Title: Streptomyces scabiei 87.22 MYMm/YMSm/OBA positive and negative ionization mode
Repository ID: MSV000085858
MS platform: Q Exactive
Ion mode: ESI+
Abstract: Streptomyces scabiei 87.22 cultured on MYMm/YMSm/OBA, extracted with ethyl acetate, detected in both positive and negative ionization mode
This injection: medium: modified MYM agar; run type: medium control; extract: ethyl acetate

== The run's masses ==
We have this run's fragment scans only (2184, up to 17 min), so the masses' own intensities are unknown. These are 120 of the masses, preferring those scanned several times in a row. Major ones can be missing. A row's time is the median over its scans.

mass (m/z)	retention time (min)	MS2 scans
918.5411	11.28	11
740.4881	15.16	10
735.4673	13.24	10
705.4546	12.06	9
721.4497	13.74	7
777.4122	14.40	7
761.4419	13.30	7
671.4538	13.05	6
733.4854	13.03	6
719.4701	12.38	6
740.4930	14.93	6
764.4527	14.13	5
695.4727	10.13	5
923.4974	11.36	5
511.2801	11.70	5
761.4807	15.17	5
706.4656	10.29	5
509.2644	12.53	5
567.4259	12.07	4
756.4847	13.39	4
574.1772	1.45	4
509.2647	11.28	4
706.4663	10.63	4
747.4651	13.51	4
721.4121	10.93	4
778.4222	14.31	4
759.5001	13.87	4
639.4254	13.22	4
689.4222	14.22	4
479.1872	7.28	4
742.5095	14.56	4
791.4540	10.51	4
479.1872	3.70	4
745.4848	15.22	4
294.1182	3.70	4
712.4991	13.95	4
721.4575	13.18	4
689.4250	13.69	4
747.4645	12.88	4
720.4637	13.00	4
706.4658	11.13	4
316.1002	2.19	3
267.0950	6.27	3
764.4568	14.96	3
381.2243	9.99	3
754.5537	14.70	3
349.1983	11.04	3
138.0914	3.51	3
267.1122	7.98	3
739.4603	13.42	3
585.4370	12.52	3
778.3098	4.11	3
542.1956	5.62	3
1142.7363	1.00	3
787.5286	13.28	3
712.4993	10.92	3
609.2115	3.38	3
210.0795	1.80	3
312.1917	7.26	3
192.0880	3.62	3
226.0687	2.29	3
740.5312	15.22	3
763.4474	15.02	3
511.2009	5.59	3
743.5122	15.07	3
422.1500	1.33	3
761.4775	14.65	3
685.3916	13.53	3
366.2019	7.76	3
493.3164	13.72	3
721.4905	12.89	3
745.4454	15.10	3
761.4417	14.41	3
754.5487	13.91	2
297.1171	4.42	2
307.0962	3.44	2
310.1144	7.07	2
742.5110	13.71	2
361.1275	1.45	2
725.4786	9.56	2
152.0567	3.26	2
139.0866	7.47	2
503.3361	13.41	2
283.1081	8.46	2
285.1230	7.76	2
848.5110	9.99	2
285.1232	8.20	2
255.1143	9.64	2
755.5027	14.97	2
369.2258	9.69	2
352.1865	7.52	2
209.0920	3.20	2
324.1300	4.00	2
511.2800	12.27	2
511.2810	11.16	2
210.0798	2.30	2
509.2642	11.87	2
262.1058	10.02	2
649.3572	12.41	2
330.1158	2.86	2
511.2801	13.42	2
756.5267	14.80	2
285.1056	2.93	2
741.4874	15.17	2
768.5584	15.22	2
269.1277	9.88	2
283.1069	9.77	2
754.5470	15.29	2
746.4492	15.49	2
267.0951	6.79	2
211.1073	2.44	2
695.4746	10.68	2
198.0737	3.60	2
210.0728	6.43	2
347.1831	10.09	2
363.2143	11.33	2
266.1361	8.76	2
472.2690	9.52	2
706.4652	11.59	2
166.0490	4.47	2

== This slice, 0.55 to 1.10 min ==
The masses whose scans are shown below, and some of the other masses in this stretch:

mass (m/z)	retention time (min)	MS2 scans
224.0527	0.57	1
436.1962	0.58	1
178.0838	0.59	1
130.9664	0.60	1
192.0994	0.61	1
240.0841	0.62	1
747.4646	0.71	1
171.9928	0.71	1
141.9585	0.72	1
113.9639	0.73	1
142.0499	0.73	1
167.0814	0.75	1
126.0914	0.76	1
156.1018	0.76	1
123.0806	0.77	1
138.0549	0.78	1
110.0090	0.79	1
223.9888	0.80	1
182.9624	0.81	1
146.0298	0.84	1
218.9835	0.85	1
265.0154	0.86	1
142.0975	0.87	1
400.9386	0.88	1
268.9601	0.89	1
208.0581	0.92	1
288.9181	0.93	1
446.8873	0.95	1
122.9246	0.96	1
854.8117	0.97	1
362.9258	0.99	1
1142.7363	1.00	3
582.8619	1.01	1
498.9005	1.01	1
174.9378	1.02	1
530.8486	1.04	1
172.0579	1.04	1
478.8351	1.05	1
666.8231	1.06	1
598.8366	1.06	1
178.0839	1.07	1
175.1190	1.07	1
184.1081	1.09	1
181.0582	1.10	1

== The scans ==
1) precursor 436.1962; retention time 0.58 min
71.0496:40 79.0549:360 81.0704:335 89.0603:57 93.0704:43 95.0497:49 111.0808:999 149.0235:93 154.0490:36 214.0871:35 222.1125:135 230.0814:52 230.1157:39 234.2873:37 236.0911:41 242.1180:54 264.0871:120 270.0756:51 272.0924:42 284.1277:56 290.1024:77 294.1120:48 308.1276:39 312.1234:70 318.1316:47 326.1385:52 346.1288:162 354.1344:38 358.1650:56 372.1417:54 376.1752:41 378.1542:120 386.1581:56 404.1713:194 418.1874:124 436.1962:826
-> Best ion formula, uncertain: C22H30NO8+. (p = 0.77).
Peak formulas, by exact mass: 436.1962 = C22H30NO8+ precursor; 418.1874 = C22H28NO7+ (H2O lost); 404.1713 = C21H26NO7+ (CH4O lost); 378.1542 = C19H24NO7+ (C3H6O lost); 376.1752 = C20H26NO6+ (C2H4O2 lost); 358.1650 = C20H24NO5+ (C2H6O3 lost); 346.1288 = C18H20NO6+ (C4H10O2 lost); 326.1385 = C19H20NO4+; 290.1024 = C15H16NO5+ (C7H14O3 lost); 284.1277 = C17H18NO3+ (C5H12O5 lost); 272.0924 = C15H14NO4+ (C7H16O4 lost); 264.0871 = C13H14NO5+ (C9H16O3 lost); 242.1180 = C15H16NO2+ (C7H14O6 lost); 230.0814 = C13H12NO3+; 222.1125 = C12H16NO3+; 149.0235 = C8H5O3+; 111.0808 = C7H11O+; 95.0497 = C6H7O+; 93.0704 = C7H9+; 89.0603 = C4H9O2+; 81.0704 = C6H9+; 79.0549 = C6H7+

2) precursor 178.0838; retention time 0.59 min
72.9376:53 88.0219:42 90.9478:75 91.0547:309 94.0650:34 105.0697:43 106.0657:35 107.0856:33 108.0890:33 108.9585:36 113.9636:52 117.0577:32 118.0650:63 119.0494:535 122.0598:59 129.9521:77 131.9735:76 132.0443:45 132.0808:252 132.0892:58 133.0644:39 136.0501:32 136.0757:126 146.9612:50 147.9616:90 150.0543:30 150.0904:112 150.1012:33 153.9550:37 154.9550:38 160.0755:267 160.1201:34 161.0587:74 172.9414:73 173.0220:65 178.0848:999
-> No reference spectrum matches. Formula: undetermined. Neutral losses: NH3 to 161.0587. Small ions: 136.0757 C8H10NO+, 122.0598 C7H8NO+, 107.0856 C8H11+, 106.0657 C7H8N+, 94.0650 C6H8N+. Often a marker: 136.0757 (tyrosine immonium); isomers are possible.

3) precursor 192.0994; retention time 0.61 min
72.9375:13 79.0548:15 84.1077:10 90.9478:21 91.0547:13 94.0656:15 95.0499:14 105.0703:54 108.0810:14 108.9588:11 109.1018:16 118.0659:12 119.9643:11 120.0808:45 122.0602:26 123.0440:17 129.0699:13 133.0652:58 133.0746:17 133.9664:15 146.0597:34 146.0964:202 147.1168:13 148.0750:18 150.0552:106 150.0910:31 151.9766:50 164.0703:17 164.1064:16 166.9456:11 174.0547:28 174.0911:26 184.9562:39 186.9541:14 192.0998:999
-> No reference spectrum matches. Formula: undetermined. Small ions: 122.0602 C7H8NO+, 120.0808 C8H10N+, 109.1018 C8H13+, 108.0810 C7H10N+, 94.0656 C6H8N+, 79.0548 C6H7+. Often a marker: 120.0808 (phenylalanine immonium); isomers are possible.

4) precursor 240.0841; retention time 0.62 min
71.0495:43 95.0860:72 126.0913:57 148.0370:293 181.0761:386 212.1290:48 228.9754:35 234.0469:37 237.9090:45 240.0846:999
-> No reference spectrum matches. Formula: undetermined. Small ions: 126.0913 C7H12NO+, 71.0495 C4H7O+.

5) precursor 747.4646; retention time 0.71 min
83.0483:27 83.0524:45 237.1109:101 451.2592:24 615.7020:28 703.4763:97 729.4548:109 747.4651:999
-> [M+Na]+ of C40H68O11; probably Nigericin, COC1CC(CC2CCC(C)C(C(C)C(=O)O)O2)OC2(OC(C)(C3CCC(C)(C4OC(C5OC(O)(CO)C(C)CC5C)CC4C)O3)CC2C)C1C or a near isomer. (p = 0.90).
Peak formulas, by exact mass: 747.4651 = C40H68NaO11+ precursor; 729.4548 = C40H66NaO10+ (H2O lost); 703.4763 = C39H68NaO9+ (CO2 lost); 237.1109 = C11H18NaO4+; 83.0483 = C5H7O+
Chance of each structure for C40H68O11 [M+Na]+: Nigericin, COC1CC(CC2CCC(C)C(C(C)C(=O)O)O2)OC2(OC(C)(C3CCC(C)(C4OC(C5OC(O)(CO)C(C)CC5C)CC4C)O3)CC2C)C1C 43%; Abierixin, COC1CC(CC(O)CCC(C)C=C(C)C(=O)O)OC2(OC(C)(C3CCC(C)(C4OC(C5OC(O)(CO)C(C)CC5C)CC4C)O3)CC2C)C1C 10%; COC1CC(CC2CCC(C)C(C(C)C(=O)O)O2)OC2(OC(C)(C3CCC(C)(C4OC(C5OC(O)(O)C(C)(O)CC5C)CC4C)C3)CC2C)C1C (in silico) 4%; not listed 43%

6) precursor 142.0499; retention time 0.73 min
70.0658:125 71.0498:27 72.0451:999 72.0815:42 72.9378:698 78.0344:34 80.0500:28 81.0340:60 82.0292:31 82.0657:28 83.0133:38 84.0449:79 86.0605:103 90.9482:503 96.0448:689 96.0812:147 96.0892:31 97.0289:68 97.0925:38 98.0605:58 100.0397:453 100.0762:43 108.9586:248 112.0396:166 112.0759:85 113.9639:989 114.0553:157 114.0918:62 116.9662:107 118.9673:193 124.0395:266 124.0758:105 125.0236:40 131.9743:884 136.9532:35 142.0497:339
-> C6H8NO3+; most likely C6H7NO3 as [M+H]+. No structure assigned.

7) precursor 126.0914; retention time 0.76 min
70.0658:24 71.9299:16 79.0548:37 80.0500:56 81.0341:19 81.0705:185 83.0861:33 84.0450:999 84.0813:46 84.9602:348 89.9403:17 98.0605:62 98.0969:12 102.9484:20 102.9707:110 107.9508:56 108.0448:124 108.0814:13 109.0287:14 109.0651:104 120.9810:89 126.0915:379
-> C7H12NO+; most likely C7H11NO as [M+H]+. No structure assigned. (p = 0.86).
Peak formulas, by exact mass: 126.0915 = C7H12NO+ precursor; 109.0651 = C7H9O+ (NH3 lost); 98.0605 = C5H8NO+ (C2H4 lost); 84.0813 = C5H10N+ (C2H2O lost); 84.0450 = C4H6NO+ (C3H6 lost); 81.0705 = C6H9+ (CH3NO lost); 80.0500 = C5H6N+ (C2H6O lost)

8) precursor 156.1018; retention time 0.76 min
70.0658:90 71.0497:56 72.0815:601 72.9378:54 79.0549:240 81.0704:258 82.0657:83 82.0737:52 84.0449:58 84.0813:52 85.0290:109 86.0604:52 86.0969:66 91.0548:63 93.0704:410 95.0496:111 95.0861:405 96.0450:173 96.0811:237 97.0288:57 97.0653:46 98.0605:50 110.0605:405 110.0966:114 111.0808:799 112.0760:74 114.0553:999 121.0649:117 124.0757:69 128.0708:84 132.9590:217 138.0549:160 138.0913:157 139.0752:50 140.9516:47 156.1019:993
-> C8H14NO2+; most likely C8H13NO2 as [M+H]+. No structure assigned. (p = 0.83).
Peak formulas, by exact mass: 156.1019 = C8H14NO2+ precursor; 139.0752 = C8H11O2+ (NH3 lost); 138.0913 = C8H12NO+ (H2O lost); 128.0708 = C6H10NO2+ (C2H4 lost); 124.0757 = C7H10NO+ (CH4O lost); 121.0649 = C8H9O+ (H2O + NH3 lost); 114.0553 = C5H8NO2+ (C3H6 lost); 112.0760 = C6H10NO+ (C2H4O lost); 111.0808 = C7H11O+ (CH3NO lost); 110.0966 = C7H12N+ (CH2O2 lost); 110.0605 = C6H8NO+ (C2H6O lost); 98.0605 = C5H8NO+ (C3H6O lost); 97.0653 = C6H9O+ (C2H5NO lost); 97.0288 = C5H5O2+ (C3H9N lost); 96.0811 = C6H10N+ (C2H4O2 lost); 96.0450 = C5H6NO+ (C3H8O lost); 95.0861 = C7H11+ (CH3NO2 lost); 95.0496 = C6H7O+ (C2H7NO lost); 93.0704 = C7H9+ (CH5NO2 lost); 91.0548 = C7H7+; 86.0969 = C5H12N+ (C3H2O2 lost); 86.0604 = C4H8NO+ (C4H6O lost); 85.0290 = C4H5O2+ (C4H9N lost); 84.0813 = C5H10N+ (C3H4O2 lost); 84.0449 = C4H6NO+ (C4H8O lost); 82.0657 = C5H8N+ (C3H6O2 lost); 81.0704 = C6H9+ (C2H5NO2 lost); 79.0549 = C6H7+ (C2H7NO2 lost); 72.0815 = C4H10N+ (C4H4O2 lost); 71.0497 = C4H7O+ (C4H7NO lost); 70.0658 = C4H8N+ (C4H6O2 lost)

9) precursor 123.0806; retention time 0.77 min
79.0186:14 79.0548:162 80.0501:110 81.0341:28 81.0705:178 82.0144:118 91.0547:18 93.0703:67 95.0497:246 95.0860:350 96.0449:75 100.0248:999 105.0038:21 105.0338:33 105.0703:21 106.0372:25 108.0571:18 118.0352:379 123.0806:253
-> Best ion formula, uncertain: C8H11O+. Another ion of the same compound would help confirm this.

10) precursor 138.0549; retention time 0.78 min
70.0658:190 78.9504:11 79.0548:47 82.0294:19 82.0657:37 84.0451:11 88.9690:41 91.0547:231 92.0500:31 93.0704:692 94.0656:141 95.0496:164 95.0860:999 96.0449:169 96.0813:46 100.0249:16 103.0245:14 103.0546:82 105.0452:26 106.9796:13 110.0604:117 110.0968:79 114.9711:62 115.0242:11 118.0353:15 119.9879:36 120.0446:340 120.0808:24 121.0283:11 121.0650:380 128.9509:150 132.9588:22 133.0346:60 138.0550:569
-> Ion formula C7H8NO2+; adduct and structure open.

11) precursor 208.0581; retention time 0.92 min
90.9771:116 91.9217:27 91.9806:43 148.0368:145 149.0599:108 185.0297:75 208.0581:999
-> Ion formula C8H11NNaO4+; adduct and structure open. Another ion of the same compound would help confirm this.

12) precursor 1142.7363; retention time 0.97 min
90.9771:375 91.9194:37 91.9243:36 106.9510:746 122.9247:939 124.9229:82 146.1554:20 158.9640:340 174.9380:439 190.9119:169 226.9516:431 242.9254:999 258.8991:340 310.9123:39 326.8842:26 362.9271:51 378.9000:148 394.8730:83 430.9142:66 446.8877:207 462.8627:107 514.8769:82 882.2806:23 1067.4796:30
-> Probably not a sample metabolite as such: salt cluster ion, C16H16O32Na15K2+. (p = 0.82)

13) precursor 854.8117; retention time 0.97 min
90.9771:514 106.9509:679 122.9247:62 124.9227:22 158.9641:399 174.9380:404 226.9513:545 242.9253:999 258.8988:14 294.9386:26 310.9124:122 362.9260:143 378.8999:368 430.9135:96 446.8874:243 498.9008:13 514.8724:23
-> Probably not a sample metabolite as such: salt cluster ion, C12H12O24Na12K+. (p = 0.93)

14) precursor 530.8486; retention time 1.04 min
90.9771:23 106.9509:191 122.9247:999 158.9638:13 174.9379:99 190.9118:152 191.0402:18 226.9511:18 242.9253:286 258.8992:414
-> Likely inorganic or metal-containing ion. (p = 0.80)

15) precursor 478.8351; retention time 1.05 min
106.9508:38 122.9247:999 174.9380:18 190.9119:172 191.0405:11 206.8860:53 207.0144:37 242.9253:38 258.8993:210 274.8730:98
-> Likely inorganic or metal-containing ion. (p = 0.80)

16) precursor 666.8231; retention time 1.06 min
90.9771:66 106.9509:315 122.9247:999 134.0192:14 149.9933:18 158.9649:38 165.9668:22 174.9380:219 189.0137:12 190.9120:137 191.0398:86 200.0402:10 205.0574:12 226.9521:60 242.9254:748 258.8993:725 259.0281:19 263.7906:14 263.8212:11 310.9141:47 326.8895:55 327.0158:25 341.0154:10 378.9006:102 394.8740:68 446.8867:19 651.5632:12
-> Likely inorganic or metal-containing ion. (p = 0.80)

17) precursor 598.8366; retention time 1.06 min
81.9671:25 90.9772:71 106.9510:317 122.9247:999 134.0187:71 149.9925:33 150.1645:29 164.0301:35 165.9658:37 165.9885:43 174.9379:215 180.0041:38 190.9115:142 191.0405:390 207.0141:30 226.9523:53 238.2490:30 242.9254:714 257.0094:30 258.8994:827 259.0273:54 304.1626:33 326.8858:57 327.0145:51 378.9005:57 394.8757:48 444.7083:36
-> Likely inorganic or metal-containing ion. (p = 0.80)

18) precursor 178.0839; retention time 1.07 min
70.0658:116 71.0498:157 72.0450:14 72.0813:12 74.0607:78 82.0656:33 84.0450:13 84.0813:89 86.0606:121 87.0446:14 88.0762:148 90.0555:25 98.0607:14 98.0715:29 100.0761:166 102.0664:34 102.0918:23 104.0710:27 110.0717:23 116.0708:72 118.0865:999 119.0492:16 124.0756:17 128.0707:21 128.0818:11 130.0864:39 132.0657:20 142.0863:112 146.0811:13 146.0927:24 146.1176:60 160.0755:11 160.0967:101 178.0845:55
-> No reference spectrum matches. Candidate ion formulas, none certain: C8H13NNaO2+, score 0.10. Small ions: 142.0863 C7H12NO2+, 116.0708 C5H10NO2+, 100.0761 C5H10NO+, 88.0762 C4H10NO+, 86.0606 C4H8NO+, 84.0813 C5H10N+.

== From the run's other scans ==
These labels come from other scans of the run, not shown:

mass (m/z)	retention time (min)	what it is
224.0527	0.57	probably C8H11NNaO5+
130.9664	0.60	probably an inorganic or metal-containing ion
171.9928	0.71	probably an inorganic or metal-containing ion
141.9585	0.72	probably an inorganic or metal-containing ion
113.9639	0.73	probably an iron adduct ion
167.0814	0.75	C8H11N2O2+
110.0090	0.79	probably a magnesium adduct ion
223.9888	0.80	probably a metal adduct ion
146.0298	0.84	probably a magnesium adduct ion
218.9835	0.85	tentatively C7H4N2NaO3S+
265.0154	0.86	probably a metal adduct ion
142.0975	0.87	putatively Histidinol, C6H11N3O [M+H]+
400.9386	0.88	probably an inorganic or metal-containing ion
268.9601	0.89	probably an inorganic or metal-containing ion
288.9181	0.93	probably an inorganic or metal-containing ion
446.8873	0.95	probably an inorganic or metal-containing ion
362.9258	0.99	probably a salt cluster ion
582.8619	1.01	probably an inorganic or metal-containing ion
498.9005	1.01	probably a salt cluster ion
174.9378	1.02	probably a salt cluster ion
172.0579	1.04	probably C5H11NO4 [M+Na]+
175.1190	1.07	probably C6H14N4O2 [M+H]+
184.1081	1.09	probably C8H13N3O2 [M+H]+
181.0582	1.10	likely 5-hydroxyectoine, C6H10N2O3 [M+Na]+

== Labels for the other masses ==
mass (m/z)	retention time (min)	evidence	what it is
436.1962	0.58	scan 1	tentatively C22H30NO8+
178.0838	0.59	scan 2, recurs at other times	unassigned (perhaps background, or a peak's tail)
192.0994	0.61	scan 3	unassigned
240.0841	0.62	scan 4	unassigned
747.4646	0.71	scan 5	likely Nigericin or an isomer, C40H68O11 [M+Na]+
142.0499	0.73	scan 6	probably C6H7NO3 [M+H]+
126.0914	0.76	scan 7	probably C7H11NO [M+H]+
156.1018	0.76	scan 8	probably C8H13NO2 [M+H]+
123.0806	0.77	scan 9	tentatively C8H11O+
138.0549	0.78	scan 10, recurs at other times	probably C7H8NO2+ (perhaps background, or a peak's tail)
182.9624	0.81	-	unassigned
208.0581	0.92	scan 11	probably C8H11NNaO4+
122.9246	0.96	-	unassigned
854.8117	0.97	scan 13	probably a salt cluster ion
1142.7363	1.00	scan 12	probably a salt cluster ion
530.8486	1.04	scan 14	probably an inorganic or metal-containing ion
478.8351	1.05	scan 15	probably an inorganic or metal-containing ion
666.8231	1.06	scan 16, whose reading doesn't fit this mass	unassigned
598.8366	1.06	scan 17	probably an inorganic or metal-containing ion
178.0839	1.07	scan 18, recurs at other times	unassigned (perhaps background, or a peak's tail)